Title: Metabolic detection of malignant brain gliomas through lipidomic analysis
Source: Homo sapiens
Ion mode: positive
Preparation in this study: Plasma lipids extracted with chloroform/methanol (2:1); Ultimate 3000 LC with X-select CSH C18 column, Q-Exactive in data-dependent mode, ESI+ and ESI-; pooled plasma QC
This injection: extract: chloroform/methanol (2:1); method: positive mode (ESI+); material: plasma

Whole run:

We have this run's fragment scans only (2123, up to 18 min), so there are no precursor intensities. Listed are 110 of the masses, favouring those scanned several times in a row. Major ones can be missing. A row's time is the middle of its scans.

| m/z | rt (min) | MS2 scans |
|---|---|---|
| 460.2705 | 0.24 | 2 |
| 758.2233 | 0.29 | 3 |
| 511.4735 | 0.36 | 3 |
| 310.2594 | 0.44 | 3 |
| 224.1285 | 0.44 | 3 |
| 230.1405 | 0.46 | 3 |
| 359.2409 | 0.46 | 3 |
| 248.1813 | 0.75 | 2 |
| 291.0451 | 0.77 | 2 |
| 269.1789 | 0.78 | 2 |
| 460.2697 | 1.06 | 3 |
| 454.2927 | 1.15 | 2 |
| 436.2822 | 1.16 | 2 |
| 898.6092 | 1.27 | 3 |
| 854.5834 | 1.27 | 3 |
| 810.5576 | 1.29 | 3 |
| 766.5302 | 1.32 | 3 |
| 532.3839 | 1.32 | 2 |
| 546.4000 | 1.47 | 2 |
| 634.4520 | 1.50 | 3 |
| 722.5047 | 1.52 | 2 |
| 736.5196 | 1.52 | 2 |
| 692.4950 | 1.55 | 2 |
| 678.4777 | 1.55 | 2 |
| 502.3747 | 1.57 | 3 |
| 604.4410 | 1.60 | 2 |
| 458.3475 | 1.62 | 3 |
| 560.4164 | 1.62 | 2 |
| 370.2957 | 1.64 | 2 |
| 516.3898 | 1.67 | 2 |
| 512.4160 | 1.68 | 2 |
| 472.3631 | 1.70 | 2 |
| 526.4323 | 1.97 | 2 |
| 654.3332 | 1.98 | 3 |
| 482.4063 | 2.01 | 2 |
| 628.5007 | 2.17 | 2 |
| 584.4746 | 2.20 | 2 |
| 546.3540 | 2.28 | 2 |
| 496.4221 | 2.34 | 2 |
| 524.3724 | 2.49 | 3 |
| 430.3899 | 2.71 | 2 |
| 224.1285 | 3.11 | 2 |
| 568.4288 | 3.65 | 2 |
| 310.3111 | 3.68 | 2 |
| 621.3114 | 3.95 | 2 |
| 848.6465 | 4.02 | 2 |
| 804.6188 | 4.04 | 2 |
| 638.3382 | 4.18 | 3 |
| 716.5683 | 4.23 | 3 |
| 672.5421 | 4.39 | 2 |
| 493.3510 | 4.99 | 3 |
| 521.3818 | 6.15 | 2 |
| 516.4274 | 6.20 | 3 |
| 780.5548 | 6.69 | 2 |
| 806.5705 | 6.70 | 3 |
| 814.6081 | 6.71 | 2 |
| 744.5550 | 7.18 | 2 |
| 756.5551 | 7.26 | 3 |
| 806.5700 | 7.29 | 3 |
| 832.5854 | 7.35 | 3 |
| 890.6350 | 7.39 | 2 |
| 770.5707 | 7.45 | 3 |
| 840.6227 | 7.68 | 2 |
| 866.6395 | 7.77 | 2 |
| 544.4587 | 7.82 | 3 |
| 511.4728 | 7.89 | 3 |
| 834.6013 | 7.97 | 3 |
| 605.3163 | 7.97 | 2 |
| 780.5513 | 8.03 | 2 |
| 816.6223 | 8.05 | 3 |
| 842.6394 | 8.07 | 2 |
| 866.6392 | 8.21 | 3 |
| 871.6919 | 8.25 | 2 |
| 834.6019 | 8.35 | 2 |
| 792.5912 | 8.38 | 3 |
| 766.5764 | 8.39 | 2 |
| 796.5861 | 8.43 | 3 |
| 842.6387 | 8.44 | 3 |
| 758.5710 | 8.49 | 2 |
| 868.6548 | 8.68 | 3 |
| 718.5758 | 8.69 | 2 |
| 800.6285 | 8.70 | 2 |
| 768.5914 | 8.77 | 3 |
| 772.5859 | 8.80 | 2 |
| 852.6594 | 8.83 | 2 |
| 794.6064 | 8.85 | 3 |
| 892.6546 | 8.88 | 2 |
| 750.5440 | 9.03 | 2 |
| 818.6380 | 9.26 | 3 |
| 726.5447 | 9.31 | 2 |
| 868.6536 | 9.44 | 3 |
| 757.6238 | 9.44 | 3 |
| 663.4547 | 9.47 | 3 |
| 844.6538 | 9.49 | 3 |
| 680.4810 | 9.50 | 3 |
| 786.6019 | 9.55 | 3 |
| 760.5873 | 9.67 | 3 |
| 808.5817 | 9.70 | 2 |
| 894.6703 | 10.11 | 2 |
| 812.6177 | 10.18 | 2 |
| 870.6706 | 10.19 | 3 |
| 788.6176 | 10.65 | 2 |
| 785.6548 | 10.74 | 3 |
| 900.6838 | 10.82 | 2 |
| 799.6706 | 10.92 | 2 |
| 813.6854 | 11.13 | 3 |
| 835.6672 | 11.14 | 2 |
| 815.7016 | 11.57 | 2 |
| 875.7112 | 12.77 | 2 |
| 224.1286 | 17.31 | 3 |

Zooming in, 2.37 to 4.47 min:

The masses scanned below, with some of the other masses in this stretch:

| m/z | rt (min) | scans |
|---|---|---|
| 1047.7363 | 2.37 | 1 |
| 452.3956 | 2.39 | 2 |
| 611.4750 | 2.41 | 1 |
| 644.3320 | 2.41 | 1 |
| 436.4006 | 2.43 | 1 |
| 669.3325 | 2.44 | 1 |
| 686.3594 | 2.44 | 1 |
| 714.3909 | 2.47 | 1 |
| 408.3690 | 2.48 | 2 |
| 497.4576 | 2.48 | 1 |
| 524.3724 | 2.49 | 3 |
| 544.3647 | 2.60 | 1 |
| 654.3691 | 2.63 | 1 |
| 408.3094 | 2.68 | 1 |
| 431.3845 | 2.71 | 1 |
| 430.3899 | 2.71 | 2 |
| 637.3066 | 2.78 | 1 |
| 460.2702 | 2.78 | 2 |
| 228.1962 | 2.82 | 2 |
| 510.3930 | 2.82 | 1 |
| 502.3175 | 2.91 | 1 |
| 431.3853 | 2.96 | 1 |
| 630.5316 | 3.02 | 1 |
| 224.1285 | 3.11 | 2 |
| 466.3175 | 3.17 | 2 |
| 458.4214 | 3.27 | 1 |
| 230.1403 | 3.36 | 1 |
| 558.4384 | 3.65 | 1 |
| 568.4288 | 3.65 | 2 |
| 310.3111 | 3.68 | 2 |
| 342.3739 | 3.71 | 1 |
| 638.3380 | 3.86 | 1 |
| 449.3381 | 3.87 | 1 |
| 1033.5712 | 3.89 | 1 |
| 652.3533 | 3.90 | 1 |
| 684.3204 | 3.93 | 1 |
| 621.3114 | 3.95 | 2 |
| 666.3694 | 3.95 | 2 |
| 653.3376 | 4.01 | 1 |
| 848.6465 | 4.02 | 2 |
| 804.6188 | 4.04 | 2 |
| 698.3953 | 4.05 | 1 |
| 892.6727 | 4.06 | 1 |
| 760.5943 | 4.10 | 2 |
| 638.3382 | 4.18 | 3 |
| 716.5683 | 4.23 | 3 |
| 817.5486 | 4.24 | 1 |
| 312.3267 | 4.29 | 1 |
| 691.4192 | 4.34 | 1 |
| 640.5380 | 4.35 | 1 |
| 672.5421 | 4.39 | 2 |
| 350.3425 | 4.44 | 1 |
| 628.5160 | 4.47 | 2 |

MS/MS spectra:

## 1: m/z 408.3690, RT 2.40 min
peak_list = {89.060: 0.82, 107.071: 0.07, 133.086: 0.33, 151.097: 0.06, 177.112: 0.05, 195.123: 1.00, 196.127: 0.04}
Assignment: [M+NH4]+ of C22H46O5; a weak lead is 2-[2-[2-(2-tetradecoxyethoxy)ethoxy]ethoxy]ethanol, CCCCCCCCCCCCCCOCCOCCOCCOCCO or something close to it. (p = 0.64).
Peak formulas, by exact mass:
- 195.123: C8H19O5+
- 151.097: C6H15O4+
- 107.071: C4H11O3+

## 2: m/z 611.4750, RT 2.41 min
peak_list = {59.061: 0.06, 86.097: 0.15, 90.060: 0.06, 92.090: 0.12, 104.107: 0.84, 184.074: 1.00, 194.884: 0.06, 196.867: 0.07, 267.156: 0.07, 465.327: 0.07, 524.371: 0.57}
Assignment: By mass alone: 104.107 C5H14NO+, 86.097 C5H12N+. Possible markers: 104.107 (choline). No formula scored well. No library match.

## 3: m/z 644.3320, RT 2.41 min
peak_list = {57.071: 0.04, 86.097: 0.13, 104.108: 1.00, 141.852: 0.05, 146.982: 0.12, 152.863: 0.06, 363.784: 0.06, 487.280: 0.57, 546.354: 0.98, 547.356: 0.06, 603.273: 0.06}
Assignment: By mass alone: 104.108 C5H14NO+, 86.097 C5H12N+. Possible markers: 104.108 (choline). No formula scored well. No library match.

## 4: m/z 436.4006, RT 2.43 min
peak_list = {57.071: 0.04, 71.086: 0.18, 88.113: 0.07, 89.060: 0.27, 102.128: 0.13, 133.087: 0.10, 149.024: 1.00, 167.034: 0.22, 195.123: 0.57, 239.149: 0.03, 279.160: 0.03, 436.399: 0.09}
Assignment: Tentative composition C24H54NO5+.

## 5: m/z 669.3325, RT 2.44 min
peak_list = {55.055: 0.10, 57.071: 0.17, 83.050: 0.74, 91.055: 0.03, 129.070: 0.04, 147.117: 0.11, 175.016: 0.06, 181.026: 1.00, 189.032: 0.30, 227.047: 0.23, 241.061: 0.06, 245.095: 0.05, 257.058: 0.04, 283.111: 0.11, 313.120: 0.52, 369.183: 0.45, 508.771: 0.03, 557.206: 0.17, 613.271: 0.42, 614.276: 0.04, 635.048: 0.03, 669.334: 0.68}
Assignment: Ion C34H55O9P2+, likely [M+H]+ of C34H54O9P2; structure open. (p = 0.85).
Chance of each structure for C34H54O9P2 [M+H]+:
- 19% COP(=O)(OCC1(CO)COP(=O)(Oc2ccc(C(C)(C)C)cc2C(C)(C)C)OC1)Oc1ccc(C(C)(C)C)cc1C(C)(C)C (in silico)
- 81% not listed
Peak formulas, by exact mass:
- 669.334: precursor
- 613.271: C30H47O9P2+ loss of C4H8
- 369.183: C19H30O5P+
- 313.120: C15H22O5P+
- 283.111: C14H20O4P+
- 257.058: C11H14O5P+
- 245.095: C11H18O4P+
- 227.047: C10H12O4P+
- 189.032: C7H10O4P+
- 181.026: C5H10O5P+
- 175.016: C6H8O4P+
- 147.117: C11H15+
- 83.050: C5H7O+
- 57.071: C4H9+
- 55.055: C4H7+

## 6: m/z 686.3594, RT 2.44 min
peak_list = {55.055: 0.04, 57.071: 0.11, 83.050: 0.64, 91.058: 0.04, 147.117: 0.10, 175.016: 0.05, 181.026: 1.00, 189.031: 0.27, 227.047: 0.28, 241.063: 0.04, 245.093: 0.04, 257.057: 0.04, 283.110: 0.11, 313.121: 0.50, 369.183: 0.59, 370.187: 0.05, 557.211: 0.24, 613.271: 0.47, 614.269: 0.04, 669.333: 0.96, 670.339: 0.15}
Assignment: Comes out with scan 5, and together they fit one molecule, C34H54O9P2, as [M+H]+ there and [M+NH4]+ here. So this ion is probably C34H58NO9P2+.
Peak formulas, by exact mass:
- 669.333: C34H55O9P2+ loss of NH3
- 613.271: C30H47O9P2+ loss of C4H11N
- 557.211: C26H39O9P2+
- 369.183: C19H30O5P+
- 313.121: C15H22O5P+
- 283.110: C14H20O4P+
- 227.047: C10H12O4P+
- 189.031: C7H10O4P+
- 181.026: C5H10O5P+
- 175.016: C6H8O4P+
- 147.117: C11H15+
- 83.050: C5H7O+
- 57.071: C4H9+

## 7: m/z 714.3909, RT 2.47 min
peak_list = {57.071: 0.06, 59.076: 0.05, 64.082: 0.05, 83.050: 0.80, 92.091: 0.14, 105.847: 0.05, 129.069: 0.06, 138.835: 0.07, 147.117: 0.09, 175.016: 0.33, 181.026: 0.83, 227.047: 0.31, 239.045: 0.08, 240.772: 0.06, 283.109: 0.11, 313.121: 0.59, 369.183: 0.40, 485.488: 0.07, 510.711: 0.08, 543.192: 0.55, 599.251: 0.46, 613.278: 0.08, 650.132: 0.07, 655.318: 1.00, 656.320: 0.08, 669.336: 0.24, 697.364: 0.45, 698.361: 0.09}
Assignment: Neutral losses: C2H7N to 669.336, C3H9N to 655.318. By mass alone: 147.117 C11H15+, 83.050 C5H7O+. No formula scored well. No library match.

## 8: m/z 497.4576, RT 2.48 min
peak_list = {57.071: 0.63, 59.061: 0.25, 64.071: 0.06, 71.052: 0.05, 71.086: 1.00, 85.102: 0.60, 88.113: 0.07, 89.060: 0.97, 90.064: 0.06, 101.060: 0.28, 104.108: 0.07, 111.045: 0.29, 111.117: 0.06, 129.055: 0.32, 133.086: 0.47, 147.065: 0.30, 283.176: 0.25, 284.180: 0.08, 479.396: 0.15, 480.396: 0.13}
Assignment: The ion is C31H61O4+. (p = 0.93). Likely class: Fatty Acyls. This scan alone may not settle the call.
Peak formulas, by exact mass:
- 147.065: C6H11O4+
- 129.055: C6H9O3+
- 111.117: C8H15+
- 111.045: C6H7O2+
- 101.060: C5H9O2+
- 85.102: C6H13+
- 71.086: C5H11+
- 57.071: C4H9+

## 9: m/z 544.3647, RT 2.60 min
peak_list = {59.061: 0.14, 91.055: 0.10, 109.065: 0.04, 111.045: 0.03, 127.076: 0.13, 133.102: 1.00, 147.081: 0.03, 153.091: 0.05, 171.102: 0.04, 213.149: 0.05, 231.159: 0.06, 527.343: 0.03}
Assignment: [M+NH4]+ of C32H46O6; a weak lead is CCCCc1ccc(C2OC(C(O)CO)C3OC(c4ccc(CCCC)cc4)OC(CCCC)C3O2)cc1 or something close to it. (p = 0.50).
Peak formulas, by exact mass:
- 231.159: C12H23O4+
- 213.149: C12H21O3+
- 171.102: C9H15O3+
- 153.091: C9H13O2+
- 133.102: C10H13+
- 127.076: C7H11O2+
- 109.065: C7H9O+
- 91.055: C7H7+

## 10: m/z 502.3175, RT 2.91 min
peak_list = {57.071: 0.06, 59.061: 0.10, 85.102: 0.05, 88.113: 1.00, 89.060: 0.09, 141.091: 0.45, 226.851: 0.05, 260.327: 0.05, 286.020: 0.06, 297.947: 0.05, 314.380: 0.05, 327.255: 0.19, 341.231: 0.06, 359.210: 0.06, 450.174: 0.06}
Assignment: Tentative formulas, best first: C29H44NO6+, score 0.64. If C29H44NO6+: fragment formulas: 327.255 C19H35O4+, 141.091 C8H13O2+, 85.102 C6H13+, 57.071 C4H9+. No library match.

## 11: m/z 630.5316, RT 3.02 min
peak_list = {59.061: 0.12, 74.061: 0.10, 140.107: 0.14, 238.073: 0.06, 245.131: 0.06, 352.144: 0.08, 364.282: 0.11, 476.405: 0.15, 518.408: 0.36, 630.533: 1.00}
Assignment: By mass alone: 74.061 C3H8NO+, 59.061 C2H7N2+. No formula scored well. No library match.

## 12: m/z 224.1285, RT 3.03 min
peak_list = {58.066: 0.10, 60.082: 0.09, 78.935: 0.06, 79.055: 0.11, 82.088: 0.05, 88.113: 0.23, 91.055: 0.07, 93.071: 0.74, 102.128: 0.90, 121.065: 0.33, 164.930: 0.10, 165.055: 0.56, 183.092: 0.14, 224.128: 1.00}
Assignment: The ion is C12H18NO3+. (p = 1.00).
Peak formulas, by exact mass:
- 224.128: precursor
- 165.055: C9H9O3+ loss of C3H9N
- 121.065: C8H9O+
- 93.071: C7H9+
- 91.055: C7H7+
- 88.113: C5H14N+
- 79.055: C6H7+
- 60.082: C3H10N+
- 58.066: C3H8N+

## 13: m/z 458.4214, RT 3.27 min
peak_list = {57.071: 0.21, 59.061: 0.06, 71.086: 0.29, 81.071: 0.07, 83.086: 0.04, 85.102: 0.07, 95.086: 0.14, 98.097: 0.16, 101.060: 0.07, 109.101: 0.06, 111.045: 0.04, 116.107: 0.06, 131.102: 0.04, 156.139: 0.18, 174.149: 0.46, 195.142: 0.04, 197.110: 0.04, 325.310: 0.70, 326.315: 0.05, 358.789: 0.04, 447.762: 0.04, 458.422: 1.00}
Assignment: The ion is C27H56NO4+. (p = 0.98).
Peak formulas, by exact mass:
- 458.422: precursor
- 174.149: C9H20NO2+
- 156.139: C9H18NO+
- 116.107: C6H14NO+
- 111.045: C6H7O2+
- 109.101: C8H13+
- 101.060: C5H9O2+
- 98.097: C6H12N+
- 95.086: C7H11+
- 85.102: C6H13+
- 83.086: C6H11+
- 81.071: C6H9+
- 71.086: C5H11+
- 57.071: C4H9+

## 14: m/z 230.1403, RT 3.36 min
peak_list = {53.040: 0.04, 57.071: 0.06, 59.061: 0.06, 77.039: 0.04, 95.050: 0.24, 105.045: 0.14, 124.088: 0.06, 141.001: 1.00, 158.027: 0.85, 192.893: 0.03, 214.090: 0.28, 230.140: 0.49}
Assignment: By mass alone: 124.088 C6H10N3+, 105.045 C6H5N2+, 95.050 C6H7O+, 59.061 C2H7N2+, 57.071 C4H9+. No formula scored well. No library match.

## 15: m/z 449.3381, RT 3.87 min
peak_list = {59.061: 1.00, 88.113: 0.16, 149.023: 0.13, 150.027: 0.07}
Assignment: Tentative formulas, best first: C26H45N2O4+, score 0.77. The first would be C26H44N2O4 as [M+H]+. If C26H45N2O4+: assigned product ions: 149.023 C8H5O3+, 88.113 C5H14N+, 59.061 C2H7N2+. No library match.

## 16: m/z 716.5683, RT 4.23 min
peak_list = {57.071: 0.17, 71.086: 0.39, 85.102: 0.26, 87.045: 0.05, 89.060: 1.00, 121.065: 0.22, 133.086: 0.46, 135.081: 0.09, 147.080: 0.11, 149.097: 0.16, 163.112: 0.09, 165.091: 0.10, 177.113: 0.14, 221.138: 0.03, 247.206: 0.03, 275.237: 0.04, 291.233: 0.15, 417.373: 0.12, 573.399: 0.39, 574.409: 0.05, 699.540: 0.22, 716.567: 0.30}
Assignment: [M+NH4]+ of C40H74O9; a weak lead is CCCCCCCCCCCCCCCCCCc1ccc(OCCOCCOCCOCCOCCOCCOCCOCCO)cc1 or something close to it. (p = 0.52).
Chance of each structure for C40H74O9 [M+NH4]+:
- 12% CCCCCCCCCCCCCCCCCCc1ccc(OCCOCCOCCOCCOCCOCCOCCOCCO)cc1
- 88% not listed
Peak formulas, by exact mass:
- 716.567: precursor
- 291.233: C19H31O2+
- 275.237: C19H31O+
- 165.091: C10H13O2+
- 163.112: C11H15O+
- 149.097: C10H13O+
- 147.080: C10H11O+
- 135.081: C9H11O+
- 121.065: C8H9O+
- 87.045: C4H7O2+
- 85.102: C6H13+
- 71.086: C5H11+
- 57.071: C4H9+

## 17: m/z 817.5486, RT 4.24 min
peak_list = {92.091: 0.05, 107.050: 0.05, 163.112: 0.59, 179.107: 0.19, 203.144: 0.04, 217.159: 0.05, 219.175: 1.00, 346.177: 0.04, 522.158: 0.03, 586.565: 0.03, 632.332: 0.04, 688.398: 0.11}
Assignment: Tentative composition C48H73N4O7+. (p = 0.67).
Chance of each structure for C48H69N3O7 [M+NH4]+:
- 7% CC(C)(C)c1cc(Cn2c(=O)n(Cc3cc(C(C)(C)C)c(O)c(C(C)(C)C)c3)c(=O)n(Cc3cc(C(C)(C)C)c(O)c(C(C)(C)CO)c3)c2=O)cc(C(C)(C)C)c1O (in silico)
- 5% CC(C)(C)c1cc(Cn2c(=O)n(Cc3cc(C(C)(C)C)c(O)c(C(C)(C)C)c3)c(=O)n(Cc3cc(C(C)(C)C)c(O)c(C(C)(C)C)c3O)c2=O)cc(C(C)(C)C)c1O (in silico)
- 4% CC(C)(C)c1cc(Cn2c(=O)n(Cc3cc(C(C)(C)C)c(O)c(C(C)(C)C)c3)c(=O)n(C(O)c3cc(C(C)(C)C)c(O)c(C(C)(C)C)c3)c2=O)cc(C(C)(C)C)c1O (in silico)
- 84% not listed
Peak formulas, by exact mass:
- 688.398: C40H54N3O7+
- 346.177: C18H24N3O4+
- 219.175: C15H23O+
- 203.144: C14H19O+
- 179.107: C11H15O2+
- 163.112: C11H15O+
- 107.050: C7H7O+

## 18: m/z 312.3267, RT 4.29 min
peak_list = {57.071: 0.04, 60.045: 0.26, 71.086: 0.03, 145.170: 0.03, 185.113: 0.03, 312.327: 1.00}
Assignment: Ion C20H42NO+, likely [M+H]+ of C20H41NO; structure open. (p = 0.75).
Chance of each structure for C20H41NO [M+H]+:
- 23% N-octadecylacetamide, CCCCCCCCCCCCCCCCCCNC(C)=O
- 8% N-octadecan-2-ylacetamide, CCCCCCCCCCCCCCCCC(C)NC(C)=O
- 6% N-methyl-N-octadecan-4-ylformamide, CCCCCCCCCCCCCCC(CCC)N(C)C=O
- 63% not listed
Peak formulas, by exact mass:
- 312.327: precursor
- 71.086: C5H11+
- 60.045: C2H6NO+
- 57.071: C4H9+

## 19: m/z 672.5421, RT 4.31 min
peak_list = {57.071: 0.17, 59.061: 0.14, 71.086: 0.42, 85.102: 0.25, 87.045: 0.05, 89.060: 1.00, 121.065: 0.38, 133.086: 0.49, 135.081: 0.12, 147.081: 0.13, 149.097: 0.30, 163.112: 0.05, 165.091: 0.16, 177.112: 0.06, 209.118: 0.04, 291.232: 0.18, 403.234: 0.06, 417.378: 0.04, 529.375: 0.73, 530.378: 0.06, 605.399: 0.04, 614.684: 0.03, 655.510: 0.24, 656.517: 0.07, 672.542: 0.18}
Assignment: [M+NH4]+ of C38H70O8; a weak lead is CCCCCCCCCCCCCCCCCCc1ccc(OCCOCCOCCOCCOCCOCCOCCO)cc1 or something close to it. (p = 0.52).
Chance of each structure for C38H70O8 [M+NH4]+:
- 8% CCCCCCCCCCCCCCCCCCc1ccc(OCCOCCOCCOCCOCCOCCOCCO)cc1
- 3% CCCCCCCCCOCCOCCOCCOCCOCCOCCOCCOc1ccc(CCCCCCCCC)cc1 (in silico)
- 89% not listed
Peak formulas, by exact mass:
- 672.542: precursor
- 529.375: C29H53O8+
- 403.234: C20H35O8+
- 165.091: C10H13O2+
- 163.112: C11H15O+
- 149.097: C10H13O+
- 147.081: C10H11O+
- 135.081: C9H11O+
- 121.065: C8H9O+
- 87.045: C4H7O2+
- 85.102: C6H13+
- 71.086: C5H11+
- 57.071: C4H9+

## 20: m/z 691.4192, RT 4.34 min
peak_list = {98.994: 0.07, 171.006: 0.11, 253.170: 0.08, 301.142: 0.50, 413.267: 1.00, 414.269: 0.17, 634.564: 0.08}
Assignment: Ion C40H60NaO8+, likely [M+Na]+ of C40H60O8; structure open. (p = 0.82).
Peak formulas, by exact mass:
- 413.267: C24H38NaO4+
- 301.142: C16H22NaO4+

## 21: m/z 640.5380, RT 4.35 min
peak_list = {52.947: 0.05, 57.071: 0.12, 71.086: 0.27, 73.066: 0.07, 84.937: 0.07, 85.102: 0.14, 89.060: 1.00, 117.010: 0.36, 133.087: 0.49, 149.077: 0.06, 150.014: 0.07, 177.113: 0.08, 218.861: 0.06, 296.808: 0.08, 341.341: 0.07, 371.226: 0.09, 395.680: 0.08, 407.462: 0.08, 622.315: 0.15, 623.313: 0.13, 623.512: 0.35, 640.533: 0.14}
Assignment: [M+NH4]+ of C34H70O9; a weak lead is CCCCCCCCCCCCCCCCCCOCCOCCOCCOCCOCCOCCOCCOCCO or something close to it. This scan alone may not settle the call. (p = 0.55).
Peak formulas, by exact mass:
- 640.533: precursor
- 623.512: C34H71O9+ loss of NH3
- 85.102: C6H13+
- 73.066: C4H9O+
- 71.086: C5H11+
- 57.071: C4H9+

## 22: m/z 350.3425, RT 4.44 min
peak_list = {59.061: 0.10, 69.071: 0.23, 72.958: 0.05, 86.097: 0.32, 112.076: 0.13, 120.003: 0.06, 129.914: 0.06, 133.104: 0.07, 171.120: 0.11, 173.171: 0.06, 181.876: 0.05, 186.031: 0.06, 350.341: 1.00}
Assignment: Tentative formulas, best first: C23H44NO+, score 0.62. The first would be C23H43NO as [M+H]+. If C23H44NO+: fragment formulas: 112.076 C6H10NO+, 86.097 C5H12N+, 69.071 C5H9+. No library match.

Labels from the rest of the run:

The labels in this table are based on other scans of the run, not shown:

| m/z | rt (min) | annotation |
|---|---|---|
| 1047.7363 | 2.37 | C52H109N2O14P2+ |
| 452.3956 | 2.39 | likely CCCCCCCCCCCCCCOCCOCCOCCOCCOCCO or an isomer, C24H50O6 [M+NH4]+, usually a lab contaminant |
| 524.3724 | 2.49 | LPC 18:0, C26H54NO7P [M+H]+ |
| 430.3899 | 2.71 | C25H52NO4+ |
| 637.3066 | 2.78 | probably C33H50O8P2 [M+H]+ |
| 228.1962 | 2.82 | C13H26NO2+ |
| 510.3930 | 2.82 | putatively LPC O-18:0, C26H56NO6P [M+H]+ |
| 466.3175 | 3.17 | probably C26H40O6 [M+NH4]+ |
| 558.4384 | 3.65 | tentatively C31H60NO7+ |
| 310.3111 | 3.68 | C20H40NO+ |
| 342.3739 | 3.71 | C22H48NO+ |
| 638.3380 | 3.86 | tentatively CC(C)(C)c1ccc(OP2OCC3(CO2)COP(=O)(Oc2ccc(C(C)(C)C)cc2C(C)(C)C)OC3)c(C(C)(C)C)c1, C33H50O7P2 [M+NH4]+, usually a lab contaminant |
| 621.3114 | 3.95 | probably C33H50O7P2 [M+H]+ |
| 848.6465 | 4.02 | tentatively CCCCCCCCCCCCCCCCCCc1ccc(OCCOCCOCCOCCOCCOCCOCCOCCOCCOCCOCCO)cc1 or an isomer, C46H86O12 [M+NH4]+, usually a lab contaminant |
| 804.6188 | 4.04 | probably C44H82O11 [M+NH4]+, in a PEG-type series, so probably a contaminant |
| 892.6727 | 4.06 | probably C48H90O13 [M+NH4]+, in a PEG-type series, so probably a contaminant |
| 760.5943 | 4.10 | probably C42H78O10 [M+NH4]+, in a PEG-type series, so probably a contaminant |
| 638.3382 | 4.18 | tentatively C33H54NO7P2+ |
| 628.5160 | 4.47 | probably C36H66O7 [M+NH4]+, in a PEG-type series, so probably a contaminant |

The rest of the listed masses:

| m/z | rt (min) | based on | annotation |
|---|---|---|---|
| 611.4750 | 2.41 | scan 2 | no label |
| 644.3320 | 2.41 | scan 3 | no label |
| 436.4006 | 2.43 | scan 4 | tentatively C24H54NO5+ |
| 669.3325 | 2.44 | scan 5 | probably C34H54O9P2 [M+H]+ |
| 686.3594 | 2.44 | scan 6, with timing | probably [M+NH4]+ of the molecule that gives 669.3325 (C34H54O9P2) |
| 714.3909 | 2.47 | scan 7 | no label |
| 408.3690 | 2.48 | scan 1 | tentatively 2-[2-[2-(2-tetradecoxyethoxy)ethoxy]ethoxy]ethanol or an isomer, C22H46O5 [M+NH4]+, usually a lab contaminant |
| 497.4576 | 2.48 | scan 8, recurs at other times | probably C31H61O4+ (perhaps background, or a peak's tail) |
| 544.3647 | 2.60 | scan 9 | tentatively CCCCc1ccc(C2OC(C(O)CO)C3OC(c4ccc(CCCC)cc4)OC(CCCC)C3O2)cc1 or an isomer, C32H46O6 [M+NH4]+, usually a lab contaminant |
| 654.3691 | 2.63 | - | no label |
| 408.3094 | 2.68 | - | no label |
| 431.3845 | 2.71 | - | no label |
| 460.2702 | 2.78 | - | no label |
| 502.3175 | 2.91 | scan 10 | no label |
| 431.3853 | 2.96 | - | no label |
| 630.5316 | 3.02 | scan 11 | no label |
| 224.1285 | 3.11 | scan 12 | C12H18NO3+ |
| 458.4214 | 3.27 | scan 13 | C27H56NO4+ |
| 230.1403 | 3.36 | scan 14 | no label |
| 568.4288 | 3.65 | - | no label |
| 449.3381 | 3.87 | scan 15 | no label |
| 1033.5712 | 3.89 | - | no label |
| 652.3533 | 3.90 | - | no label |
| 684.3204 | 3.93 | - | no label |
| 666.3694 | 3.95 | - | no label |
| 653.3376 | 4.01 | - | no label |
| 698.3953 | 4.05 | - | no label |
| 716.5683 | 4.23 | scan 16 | tentatively CCCCCCCCCCCCCCCCCCc1ccc(OCCOCCOCCOCCOCCOCCOCCOCCO)cc1 or an isomer, C40H74O9 [M+NH4]+, usually a lab contaminant |
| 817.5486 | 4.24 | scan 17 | tentatively C48H73N4O7+ |
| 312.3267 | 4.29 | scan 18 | probably C20H41NO [M+H]+ |
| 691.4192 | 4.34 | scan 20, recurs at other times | probably C40H60O8 [M+Na]+ (perhaps background, or a peak's tail) |
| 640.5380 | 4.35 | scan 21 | tentatively CCCCCCCCCCCCCCCCCCOCCOCCOCCOCCOCCOCCOCCOCCO or an isomer, C34H70O9 [M+NH4]+, usually a lab contaminant |
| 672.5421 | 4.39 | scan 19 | tentatively CCCCCCCCCCCCCCCCCCc1ccc(OCCOCCOCCOCCOCCOCCOCCO)cc1 or an isomer, C38H70O8 [M+NH4]+, usually a lab contaminant |
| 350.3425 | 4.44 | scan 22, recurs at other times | no label (perhaps background, or a peak's tail) |

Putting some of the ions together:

- At 2.44 min, 2 masses probably come from one molecule, C34H54O9P2: 669.3325 [M+H]+ and 686.3594 [M+NH4]+.